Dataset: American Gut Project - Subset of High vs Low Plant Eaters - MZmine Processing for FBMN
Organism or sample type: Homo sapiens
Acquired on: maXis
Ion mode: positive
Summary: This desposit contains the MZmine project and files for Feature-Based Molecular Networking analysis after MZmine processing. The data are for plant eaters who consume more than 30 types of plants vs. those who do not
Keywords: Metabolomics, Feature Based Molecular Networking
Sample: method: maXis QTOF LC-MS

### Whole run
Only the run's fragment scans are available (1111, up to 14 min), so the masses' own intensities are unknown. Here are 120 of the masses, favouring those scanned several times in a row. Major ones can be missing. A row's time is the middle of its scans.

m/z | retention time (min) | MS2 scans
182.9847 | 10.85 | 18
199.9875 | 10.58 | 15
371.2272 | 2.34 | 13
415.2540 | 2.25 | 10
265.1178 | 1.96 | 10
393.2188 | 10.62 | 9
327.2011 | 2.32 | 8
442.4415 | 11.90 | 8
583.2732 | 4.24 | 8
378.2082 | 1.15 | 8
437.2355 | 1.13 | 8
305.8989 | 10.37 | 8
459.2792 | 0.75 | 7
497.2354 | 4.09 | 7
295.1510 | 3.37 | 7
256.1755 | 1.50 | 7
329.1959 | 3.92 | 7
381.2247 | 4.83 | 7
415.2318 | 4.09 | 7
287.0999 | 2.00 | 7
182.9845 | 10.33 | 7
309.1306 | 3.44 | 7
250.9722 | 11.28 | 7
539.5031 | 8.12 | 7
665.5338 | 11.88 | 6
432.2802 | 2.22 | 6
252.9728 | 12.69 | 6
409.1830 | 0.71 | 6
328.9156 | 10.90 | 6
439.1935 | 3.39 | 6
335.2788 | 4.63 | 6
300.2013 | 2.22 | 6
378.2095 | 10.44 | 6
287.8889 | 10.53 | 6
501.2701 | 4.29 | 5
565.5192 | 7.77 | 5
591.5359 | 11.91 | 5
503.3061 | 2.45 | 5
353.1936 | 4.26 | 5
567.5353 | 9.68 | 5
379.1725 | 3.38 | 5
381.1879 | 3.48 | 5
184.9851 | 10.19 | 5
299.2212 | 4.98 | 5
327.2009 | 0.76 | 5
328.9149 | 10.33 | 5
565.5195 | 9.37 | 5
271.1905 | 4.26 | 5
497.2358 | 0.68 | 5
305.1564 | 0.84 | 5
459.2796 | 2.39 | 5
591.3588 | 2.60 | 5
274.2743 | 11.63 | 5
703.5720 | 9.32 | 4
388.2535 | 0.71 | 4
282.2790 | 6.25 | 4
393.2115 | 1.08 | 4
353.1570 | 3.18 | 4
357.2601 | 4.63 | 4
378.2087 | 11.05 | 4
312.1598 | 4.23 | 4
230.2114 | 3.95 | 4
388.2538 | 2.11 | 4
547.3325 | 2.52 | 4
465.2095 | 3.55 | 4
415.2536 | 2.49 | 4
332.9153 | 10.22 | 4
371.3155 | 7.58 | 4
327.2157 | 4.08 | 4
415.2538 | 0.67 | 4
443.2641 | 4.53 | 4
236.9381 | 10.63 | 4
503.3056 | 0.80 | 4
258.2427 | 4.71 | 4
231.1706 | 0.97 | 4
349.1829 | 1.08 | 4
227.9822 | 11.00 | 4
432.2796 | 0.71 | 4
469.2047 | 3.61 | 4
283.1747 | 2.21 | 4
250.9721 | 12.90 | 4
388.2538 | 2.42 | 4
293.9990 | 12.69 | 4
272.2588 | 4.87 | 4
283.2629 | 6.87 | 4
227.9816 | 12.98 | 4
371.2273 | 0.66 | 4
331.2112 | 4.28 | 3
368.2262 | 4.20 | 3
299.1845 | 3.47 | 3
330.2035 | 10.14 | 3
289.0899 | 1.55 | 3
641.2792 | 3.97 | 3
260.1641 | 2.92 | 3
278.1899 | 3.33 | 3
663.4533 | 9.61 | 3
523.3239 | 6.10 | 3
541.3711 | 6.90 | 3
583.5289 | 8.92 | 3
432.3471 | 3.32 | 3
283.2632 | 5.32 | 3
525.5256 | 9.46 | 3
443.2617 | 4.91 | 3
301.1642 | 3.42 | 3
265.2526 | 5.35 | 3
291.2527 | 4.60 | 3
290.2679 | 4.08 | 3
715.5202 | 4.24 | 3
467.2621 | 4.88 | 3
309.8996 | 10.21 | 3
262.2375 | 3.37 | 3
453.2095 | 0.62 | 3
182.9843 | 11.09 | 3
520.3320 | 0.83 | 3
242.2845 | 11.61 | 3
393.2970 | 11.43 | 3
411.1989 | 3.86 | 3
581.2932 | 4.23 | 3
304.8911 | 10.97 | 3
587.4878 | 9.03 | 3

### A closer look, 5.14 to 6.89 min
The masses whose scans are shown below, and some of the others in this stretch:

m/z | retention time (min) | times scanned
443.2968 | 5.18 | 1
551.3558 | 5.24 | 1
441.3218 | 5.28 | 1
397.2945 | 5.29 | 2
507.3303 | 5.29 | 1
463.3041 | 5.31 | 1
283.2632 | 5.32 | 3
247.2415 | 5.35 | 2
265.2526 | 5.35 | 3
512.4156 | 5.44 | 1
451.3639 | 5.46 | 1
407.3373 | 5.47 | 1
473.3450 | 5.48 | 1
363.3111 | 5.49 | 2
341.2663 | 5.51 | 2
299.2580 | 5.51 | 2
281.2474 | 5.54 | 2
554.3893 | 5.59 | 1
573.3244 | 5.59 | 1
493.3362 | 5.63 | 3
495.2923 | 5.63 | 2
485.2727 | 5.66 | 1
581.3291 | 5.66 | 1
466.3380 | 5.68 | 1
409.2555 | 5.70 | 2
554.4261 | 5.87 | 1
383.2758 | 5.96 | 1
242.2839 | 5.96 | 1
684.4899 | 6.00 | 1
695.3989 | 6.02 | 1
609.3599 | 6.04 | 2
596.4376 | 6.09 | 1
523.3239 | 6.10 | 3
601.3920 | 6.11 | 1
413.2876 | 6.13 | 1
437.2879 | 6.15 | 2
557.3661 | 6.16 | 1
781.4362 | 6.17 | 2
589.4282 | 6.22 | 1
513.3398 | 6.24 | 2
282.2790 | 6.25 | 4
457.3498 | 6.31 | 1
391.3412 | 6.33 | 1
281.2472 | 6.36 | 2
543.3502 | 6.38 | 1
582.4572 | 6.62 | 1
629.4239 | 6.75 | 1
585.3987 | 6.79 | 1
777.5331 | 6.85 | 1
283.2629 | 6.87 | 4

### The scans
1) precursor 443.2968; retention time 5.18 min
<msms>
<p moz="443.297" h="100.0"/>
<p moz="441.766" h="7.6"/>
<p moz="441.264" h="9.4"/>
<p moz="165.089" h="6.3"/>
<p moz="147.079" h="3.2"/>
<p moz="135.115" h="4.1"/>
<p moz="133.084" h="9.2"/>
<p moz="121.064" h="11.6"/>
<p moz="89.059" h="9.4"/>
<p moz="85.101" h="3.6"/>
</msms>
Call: By mass alone: 121.064 C8H9O+, 89.059 C4H9O2+, 85.101 C6H13+. Commonly read as 89.059 (polyethylene glycol unit), though other structures fit.

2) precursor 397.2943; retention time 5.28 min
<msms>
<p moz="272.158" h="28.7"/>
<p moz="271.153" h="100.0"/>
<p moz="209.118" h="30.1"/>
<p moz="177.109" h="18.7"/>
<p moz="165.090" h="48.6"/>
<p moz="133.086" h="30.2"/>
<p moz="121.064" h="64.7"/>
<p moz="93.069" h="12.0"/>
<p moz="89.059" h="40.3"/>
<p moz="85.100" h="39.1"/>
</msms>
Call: [M+H]+ of C23H40O5; a weak lead is CCCCCCC(C)(C)c1ccc(OCCOCCOCCOCCO)cc1 or something close to it. Confidence 0.51.
Ranked candidates for C23H40O5 [M+H]+:
  CCCCCCC(C)(C)c1ccc(OCCOCCOCCOCCO)cc1, p=0.38
  CCCC(C)(CC(C)C)c1ccc(OCCOCCOCCOCCO)cc1, p=0.05
  CCC(C)CCC(CC)c1ccc(OCCOCCOCCOCCO)cc1, p=0.04
  other, p=0.53
Assigned peaks:
  271.153: C14H23O5+
  165.090: C10H13O2+
  121.064: C8H9O+
  93.069: C7H9+
  85.100: C6H13+

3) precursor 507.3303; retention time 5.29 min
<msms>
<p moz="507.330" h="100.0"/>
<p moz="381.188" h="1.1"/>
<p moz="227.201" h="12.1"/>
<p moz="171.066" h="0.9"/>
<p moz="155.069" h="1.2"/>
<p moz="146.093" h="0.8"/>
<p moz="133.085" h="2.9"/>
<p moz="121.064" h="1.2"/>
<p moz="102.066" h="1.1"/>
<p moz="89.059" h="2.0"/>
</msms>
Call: By mass alone: 171.066 C9H7N4+, 133.085 C6H13O3+, 121.064 C8H9O+, 89.059 C4H9O2+. Commonly read as 133.085 (polyethylene glycol unit), 89.059 (polyethylene glycol unit), though other structures fit.

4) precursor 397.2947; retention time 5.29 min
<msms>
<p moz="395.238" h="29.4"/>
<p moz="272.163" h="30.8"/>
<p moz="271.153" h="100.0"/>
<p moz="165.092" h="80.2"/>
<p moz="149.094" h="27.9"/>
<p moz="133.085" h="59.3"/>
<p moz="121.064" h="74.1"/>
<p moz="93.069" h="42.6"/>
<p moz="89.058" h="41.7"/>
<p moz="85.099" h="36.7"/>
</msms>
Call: Ion C23H41O5+, likely [M+H]+ of C23H40O5; structure open. Confidence 0.94.
Ranked candidates for C23H40O5 [M+H]+:
  CCCCCCC(C)(C)c1ccc(OCCOCCOCCOCCO)cc1, p=0.25
  nonoxynol 4, CCCCCCCCCc1ccc(OCCOCCOCCOCCO)cc1, p=0.19
  other, p=0.56
Assigned peaks:
  271.153: C14H23O5+
  121.064: C8H9O+
  93.069: C7H9+

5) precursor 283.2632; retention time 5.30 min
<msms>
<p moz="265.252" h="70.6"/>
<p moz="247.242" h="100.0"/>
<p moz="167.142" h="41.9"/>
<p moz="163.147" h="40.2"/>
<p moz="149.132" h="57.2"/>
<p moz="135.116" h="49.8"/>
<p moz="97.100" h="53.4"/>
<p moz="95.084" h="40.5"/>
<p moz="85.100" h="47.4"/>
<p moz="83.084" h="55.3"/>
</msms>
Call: The ion is C18H35O2+. Confidence 1.00.
Assigned peaks:
  167.142: C11H19O+
  149.132: C11H17+
  135.116: C10H15+
  97.100: C7H13+
  95.084: C7H11+
  85.100: C6H13+
  83.084: C6H11+

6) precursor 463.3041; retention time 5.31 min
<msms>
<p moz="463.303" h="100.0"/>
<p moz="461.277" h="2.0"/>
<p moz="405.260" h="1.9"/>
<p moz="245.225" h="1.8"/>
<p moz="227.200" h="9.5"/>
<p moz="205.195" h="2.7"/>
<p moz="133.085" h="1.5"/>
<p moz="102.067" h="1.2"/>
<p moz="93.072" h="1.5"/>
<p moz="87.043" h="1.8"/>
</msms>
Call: By mass alone: 133.085 C6H13O3+, 87.043 C4H7O2+. Commonly read as 133.085 (polyethylene glycol unit), though other structures fit.

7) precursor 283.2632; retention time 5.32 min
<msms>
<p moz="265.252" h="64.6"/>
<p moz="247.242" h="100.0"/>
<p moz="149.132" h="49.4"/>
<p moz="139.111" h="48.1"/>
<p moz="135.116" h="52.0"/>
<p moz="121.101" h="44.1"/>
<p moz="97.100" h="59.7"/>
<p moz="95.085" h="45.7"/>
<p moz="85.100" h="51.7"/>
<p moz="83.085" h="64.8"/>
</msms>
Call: The ion is C18H35O2+. Confidence 1.00.
Assigned peaks:
  265.252: C18H33O+
  149.132: C11H17+
  139.111: C9H15O+
  135.116: C10H15+
  121.101: C9H13+
  97.100: C7H13+
  95.085: C7H11+
  85.100: C6H13+
  83.085: C6H11+

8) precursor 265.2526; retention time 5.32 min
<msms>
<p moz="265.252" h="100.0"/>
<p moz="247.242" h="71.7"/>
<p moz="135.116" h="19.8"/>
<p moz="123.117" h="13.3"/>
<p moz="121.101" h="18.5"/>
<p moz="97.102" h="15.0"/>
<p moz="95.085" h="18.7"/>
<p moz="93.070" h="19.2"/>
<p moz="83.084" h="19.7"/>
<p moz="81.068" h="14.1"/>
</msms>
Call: The ion is C18H33O+.

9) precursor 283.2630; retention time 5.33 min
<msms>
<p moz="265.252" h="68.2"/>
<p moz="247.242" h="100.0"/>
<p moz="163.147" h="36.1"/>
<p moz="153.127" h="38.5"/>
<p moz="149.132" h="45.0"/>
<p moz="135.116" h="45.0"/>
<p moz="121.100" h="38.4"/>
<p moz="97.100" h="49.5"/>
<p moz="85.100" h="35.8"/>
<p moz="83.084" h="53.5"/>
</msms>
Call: The ion is C18H35O2+. Confidence 1.00.
Assigned peaks:
  153.127: C10H17O+
  149.132: C11H17+
  135.116: C10H15+
  121.100: C9H13+
  97.100: C7H13+
  85.100: C6H13+
  83.084: C6H11+

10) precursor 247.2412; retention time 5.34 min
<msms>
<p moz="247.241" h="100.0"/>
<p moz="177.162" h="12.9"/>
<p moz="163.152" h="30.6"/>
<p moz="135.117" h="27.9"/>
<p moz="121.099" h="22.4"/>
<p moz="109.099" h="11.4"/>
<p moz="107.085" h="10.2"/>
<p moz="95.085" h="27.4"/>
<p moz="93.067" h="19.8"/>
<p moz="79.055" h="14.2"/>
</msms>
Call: The ion is C18H31+. A better scan would help confirm this.

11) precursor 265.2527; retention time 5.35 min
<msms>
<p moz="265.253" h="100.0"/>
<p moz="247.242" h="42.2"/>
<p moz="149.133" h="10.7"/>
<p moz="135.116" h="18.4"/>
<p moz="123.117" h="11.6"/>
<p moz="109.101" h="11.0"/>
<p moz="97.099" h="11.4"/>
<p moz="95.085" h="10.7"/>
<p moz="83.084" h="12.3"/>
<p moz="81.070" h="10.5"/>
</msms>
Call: By mass alone: 135.116 C10H15+, 95.085 C7H11+.

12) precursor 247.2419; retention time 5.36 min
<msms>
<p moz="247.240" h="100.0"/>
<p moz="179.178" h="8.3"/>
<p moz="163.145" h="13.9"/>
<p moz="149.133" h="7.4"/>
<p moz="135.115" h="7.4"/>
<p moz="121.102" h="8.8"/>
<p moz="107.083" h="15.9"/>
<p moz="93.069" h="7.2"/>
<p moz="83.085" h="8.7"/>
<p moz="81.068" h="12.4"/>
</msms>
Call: The ion is C18H31+.

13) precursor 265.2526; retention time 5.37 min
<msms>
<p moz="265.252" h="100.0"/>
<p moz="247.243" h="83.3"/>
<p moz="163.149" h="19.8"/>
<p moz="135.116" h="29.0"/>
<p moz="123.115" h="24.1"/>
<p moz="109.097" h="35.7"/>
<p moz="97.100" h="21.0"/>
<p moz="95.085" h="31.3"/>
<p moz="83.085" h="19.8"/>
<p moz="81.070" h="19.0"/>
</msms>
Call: The ion is C18H33O+. Confidence 1.00. Class: Fatty Acyls.
Assigned peaks:
  265.252: precursor
  135.116: C10H15+
  123.115: C9H15+
  97.100: C7H13+
  95.085: C7H11+
  83.085: C6H11+
  81.070: C6H9+

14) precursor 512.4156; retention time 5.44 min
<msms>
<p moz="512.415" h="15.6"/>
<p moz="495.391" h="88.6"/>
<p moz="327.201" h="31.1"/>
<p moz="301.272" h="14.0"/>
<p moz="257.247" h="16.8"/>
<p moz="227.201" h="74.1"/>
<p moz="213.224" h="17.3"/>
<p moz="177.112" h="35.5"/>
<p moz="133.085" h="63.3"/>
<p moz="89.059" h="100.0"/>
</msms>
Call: By mass alone: 133.085 C6H13O3+, 89.059 C4H9O2+. Commonly read as 133.085 (polyethylene glycol unit), 89.059 (polyethylene glycol unit), though other structures fit.

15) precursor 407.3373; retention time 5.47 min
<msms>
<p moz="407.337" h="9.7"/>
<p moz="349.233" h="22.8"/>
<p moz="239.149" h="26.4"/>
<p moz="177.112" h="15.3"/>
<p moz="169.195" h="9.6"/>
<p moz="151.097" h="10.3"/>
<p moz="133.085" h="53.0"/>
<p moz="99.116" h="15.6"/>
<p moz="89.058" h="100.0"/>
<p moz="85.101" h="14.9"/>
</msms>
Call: By mass alone: 151.097 C7H11N4+, 133.085 C6H13O3+, 99.116 C7H15+, 85.101 C6H13+. Commonly read as 133.085 (polyethylene glycol unit), though other structures fit.

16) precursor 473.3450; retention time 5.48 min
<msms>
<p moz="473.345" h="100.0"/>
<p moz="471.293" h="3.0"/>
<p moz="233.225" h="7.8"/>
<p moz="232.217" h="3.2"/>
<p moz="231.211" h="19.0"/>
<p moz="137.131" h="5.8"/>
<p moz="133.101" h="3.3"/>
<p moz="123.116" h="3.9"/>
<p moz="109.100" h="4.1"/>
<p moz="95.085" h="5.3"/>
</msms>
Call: The ion is C24H50NaO7+. Confidence 0.96. Class: Organooxygen compounds. Another ion of the same compound would help confirm this.
Assigned peaks:
  473.345: precursor
  233.225: C17H29+
  232.217: C17H28+•
  137.131: C10H17+
  133.101: C10H13+
  123.116: C9H15+
  109.100: C8H13+
  95.085: C7H11+

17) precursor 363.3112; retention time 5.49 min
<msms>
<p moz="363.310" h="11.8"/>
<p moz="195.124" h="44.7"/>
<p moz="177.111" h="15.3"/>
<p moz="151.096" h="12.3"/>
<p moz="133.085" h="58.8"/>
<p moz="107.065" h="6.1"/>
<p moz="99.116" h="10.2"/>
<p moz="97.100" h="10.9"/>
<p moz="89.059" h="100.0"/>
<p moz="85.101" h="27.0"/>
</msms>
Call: [M+H]+ of C20H42O5; a weak lead is 3,6,9,12-Tetraoxatetracosan-1-ol, CCCCCCCCCCCCOCCOCCOCCOCCO or something close to it. Confidence 0.57. Class: Organooxygen compounds.
Ranked candidates for C20H42O5 [M+H]+:
  3,6,9,12-Tetraoxatetracosan-1-ol, CCCCCCCCCCCCOCCOCCOCCOCCO, p=0.40
  other, p=0.60
Assigned peaks:
  363.310: precursor
  151.096: C6H15O4+
  99.116: C7H15+
  97.100: C7H13+
  85.101: C6H13+

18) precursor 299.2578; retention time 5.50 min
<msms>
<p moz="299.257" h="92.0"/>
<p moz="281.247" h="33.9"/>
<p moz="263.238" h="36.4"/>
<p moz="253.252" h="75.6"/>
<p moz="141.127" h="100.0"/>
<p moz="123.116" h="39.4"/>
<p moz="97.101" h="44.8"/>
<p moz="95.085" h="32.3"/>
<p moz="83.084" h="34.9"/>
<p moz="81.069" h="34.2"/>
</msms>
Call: Ion C18H35O3+, likely [M+H]+ of C18H34O3; structure open. Confidence 0.88.
Ranked candidates for C18H34O3 [M+H]+:
  10-Oxooctadecanoic acid, CCCCCCCCC(=O)CCCCCCCCC(=O)O, p=0.26
  FA 18:1+1O, CCCCCCCCC1OC1CCCCCCCC(=O)O, p=0.05
  other, p=0.69
Assigned peaks:
  299.257: precursor
  141.127: C9H17O+
  123.116: C9H15+
  97.101: C7H13+
  95.085: C7H11+
  83.084: C6H11+
  81.069: C6H9+

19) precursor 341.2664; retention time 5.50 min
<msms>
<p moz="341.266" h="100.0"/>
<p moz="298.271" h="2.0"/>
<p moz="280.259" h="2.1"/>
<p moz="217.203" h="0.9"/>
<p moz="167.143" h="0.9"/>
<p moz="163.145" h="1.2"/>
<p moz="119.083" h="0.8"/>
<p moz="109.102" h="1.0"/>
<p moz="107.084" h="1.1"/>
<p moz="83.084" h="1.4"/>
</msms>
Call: By mass alone: 167.143 C11H19O+, 107.084 C8H11+.

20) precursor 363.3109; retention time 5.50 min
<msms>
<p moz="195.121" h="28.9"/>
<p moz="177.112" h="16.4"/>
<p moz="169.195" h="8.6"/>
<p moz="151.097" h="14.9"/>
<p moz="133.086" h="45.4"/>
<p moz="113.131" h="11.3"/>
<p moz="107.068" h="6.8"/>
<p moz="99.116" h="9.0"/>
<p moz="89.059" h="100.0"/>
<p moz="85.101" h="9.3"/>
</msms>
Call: By mass alone: 151.097 C7H11N4+, 99.116 C7H15+, 89.059 C4H9O2+, 85.101 C6H13+. Commonly read as 89.059 (polyethylene glycol unit), though other structures fit.

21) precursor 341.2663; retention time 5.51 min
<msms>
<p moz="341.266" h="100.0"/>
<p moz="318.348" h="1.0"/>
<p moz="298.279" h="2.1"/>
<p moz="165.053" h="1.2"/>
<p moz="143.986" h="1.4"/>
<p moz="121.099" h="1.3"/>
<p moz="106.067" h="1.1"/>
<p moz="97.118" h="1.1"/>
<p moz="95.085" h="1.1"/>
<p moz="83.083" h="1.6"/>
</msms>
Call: Tentative composition C18H38NaO4+. Another ion of the same compound would help confirm this.

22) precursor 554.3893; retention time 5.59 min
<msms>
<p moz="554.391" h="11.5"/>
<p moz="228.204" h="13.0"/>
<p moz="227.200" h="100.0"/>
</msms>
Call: Ion C27H56NO10+, likely [M+NH4]+ of C27H52O10; structure open. Confidence 0.79.
Assigned peaks:
  554.391: precursor
  227.200: C14H27O2+

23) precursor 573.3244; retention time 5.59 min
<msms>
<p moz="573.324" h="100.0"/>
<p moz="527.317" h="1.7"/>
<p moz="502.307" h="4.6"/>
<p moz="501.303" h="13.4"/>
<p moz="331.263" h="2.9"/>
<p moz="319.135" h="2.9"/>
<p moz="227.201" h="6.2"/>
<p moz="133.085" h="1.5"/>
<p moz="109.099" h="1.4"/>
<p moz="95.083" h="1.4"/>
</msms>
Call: Precursor loses CH2O2 to 527.317. By mass alone: 133.085 C6H13O3+.

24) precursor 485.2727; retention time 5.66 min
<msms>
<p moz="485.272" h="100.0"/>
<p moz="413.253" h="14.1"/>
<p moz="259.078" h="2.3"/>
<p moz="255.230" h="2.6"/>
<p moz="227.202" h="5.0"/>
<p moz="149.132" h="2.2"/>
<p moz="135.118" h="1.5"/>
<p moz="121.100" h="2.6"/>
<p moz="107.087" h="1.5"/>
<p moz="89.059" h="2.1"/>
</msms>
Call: By mass alone: 89.059 C4H9O2+.

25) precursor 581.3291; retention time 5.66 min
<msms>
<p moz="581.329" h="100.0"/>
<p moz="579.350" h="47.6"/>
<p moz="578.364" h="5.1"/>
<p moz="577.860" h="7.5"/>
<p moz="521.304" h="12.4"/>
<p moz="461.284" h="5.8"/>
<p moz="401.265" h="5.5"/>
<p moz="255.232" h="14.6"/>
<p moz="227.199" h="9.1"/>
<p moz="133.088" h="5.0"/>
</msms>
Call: Precursor loses C2H4O2 to 521.304.

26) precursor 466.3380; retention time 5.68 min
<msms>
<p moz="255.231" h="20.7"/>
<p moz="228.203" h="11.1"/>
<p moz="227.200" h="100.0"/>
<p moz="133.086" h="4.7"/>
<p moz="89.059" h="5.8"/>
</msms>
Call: [M+NH4]+ of C23H44O8; a weak lead is CCCCCCCCCCCC(=O)OCCOCCOCCOCCOCCC(=O)O or something close to it. Confidence 0.62.
Assigned peaks:
  227.200: C14H27O2+
  89.059: C4H9O2+

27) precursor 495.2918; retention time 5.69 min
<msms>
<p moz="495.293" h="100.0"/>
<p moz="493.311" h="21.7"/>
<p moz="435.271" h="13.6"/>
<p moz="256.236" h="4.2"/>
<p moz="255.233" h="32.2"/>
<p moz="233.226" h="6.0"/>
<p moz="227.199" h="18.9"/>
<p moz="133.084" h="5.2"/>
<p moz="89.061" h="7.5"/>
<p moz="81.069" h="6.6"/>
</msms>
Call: By mass alone: 81.069 C6H9+.

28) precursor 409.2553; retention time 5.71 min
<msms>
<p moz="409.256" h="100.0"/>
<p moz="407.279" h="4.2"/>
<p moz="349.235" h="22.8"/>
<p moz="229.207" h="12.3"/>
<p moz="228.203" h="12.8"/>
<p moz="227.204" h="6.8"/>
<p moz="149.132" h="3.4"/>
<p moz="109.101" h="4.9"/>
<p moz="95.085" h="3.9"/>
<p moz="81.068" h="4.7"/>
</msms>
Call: Ion C21H38NaO6+, likely [M+Na]+ of C21H38O6; structure open. A better scan would help confirm this. Confidence 0.70.
Assigned peaks:
  409.256: precursor
  349.235: C21H33O4+
  149.132: C11H17+
  109.101: C8H13+
  95.085: C7H11+

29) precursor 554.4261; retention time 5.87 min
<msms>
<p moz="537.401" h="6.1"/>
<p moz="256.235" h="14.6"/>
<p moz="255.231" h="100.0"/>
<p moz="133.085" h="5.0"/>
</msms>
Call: The ion is C28H60NO9+.

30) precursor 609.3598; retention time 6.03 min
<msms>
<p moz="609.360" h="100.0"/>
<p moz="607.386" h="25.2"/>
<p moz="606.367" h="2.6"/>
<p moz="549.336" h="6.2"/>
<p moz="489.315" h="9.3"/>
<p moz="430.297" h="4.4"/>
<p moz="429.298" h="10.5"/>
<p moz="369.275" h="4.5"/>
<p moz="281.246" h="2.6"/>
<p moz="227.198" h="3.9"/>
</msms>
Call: Precursor loses C2H4O2 to 549.336.

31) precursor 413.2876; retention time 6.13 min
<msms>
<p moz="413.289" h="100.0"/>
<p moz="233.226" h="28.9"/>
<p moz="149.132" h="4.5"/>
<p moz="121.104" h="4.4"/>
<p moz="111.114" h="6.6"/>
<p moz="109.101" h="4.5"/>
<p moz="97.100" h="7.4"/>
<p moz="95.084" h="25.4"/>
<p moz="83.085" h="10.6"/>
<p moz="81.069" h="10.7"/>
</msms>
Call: By mass alone: 95.084 C7H11+, 83.085 C6H11+, 81.069 C6H9+.

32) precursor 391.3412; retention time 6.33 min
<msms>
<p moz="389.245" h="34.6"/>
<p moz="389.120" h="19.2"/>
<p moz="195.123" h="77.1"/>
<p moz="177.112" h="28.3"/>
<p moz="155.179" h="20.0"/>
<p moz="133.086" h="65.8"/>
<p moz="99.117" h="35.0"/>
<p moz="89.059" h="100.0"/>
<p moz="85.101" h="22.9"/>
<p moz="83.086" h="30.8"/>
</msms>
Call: Ion C22H47O5+, likely [M+H]+ of C22H46O5; structure open.

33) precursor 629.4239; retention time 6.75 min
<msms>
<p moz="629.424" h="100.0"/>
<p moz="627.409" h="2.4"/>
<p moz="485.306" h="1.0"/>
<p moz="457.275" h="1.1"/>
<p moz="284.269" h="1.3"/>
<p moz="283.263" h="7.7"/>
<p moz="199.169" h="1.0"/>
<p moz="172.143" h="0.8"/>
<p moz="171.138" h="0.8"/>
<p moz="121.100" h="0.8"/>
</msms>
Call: By mass alone: 121.100 C9H13+.

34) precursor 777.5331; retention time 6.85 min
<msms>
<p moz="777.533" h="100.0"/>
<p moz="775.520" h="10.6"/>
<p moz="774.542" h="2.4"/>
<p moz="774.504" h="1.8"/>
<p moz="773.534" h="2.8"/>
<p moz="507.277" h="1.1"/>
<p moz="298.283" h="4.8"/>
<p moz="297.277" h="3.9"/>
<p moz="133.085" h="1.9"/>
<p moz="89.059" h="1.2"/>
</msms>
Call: By mass alone: 133.085 C6H13O3+, 89.059 C4H9O2+. Commonly read as 133.085 (polyethylene glycol unit), though other structures fit.

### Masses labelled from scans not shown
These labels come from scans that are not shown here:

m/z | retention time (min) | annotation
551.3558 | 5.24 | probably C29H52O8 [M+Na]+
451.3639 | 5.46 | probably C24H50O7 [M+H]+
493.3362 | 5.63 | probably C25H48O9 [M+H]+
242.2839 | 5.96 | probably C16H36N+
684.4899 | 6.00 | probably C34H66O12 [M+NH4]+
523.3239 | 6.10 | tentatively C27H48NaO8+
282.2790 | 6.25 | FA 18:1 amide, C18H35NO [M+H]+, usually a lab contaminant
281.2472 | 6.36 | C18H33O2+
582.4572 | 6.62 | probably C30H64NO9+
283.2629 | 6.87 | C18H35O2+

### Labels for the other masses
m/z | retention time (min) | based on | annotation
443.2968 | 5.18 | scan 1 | no label
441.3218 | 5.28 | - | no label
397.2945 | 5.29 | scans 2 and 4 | tentatively CCCCCCC(C)(C)c1ccc(OCCOCCOCCOCCO)cc1 or an isomer, C23H40O5 [M+H]+, usually a lab contaminant
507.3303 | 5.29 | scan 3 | no label
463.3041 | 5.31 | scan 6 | no label
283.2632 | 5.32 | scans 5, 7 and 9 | C18H35O2+
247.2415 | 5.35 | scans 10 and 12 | probably C18H31+
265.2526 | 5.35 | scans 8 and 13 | probably C18H33O+
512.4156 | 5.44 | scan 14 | no label
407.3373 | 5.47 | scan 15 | no label
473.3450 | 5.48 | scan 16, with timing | probably [M+Na]+ of the molecule that gives 451.3639 (C24H50O7)
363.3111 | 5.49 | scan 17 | tentatively 3,6,9,12-Tetraoxatetracosan-1-ol or an isomer, C20H42O5 [M+H]+, usually a lab contaminant
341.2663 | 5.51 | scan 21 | tentatively C18H38NaO4+
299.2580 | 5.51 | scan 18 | probably C18H34O3 [M+H]+
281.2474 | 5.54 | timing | probably [M+H-H2O]+ of the molecule that gives 299.2580 (C18H34O3)
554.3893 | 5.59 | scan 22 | probably C27H52O10 [M+NH4]+
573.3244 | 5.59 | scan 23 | no label
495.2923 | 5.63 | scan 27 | no label
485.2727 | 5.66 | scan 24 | no label
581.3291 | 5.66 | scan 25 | no label
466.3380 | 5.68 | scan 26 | tentatively CCCCCCCCCCCC(=O)OCCOCCOCCOCCOCCC(=O)O or an isomer, C23H44O8 [M+NH4]+, usually a lab contaminant
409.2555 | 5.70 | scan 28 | probably C21H38O6 [M+Na]+
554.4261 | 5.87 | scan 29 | probably C28H60NO9+
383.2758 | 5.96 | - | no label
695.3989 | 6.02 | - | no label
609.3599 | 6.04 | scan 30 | no label
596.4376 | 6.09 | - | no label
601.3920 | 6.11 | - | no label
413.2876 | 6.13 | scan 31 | no label
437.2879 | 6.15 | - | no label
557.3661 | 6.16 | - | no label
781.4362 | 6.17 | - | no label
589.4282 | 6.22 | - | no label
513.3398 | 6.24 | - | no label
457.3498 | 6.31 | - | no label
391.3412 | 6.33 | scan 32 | probably C22H46O5 [M+H]+
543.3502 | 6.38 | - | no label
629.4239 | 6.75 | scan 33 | no label
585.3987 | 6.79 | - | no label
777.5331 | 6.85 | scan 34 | no label

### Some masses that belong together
- At 5.46 min, 2 masses probably come from one molecule, C24H50O7: 451.3639 [M+H]+ and 473.3450 [M+Na]+.
- At 5.51 min, 2 masses probably come from one molecule, C18H34O3: 299.2580 [M+H]+ and 281.2474 [M+H-H2O]+.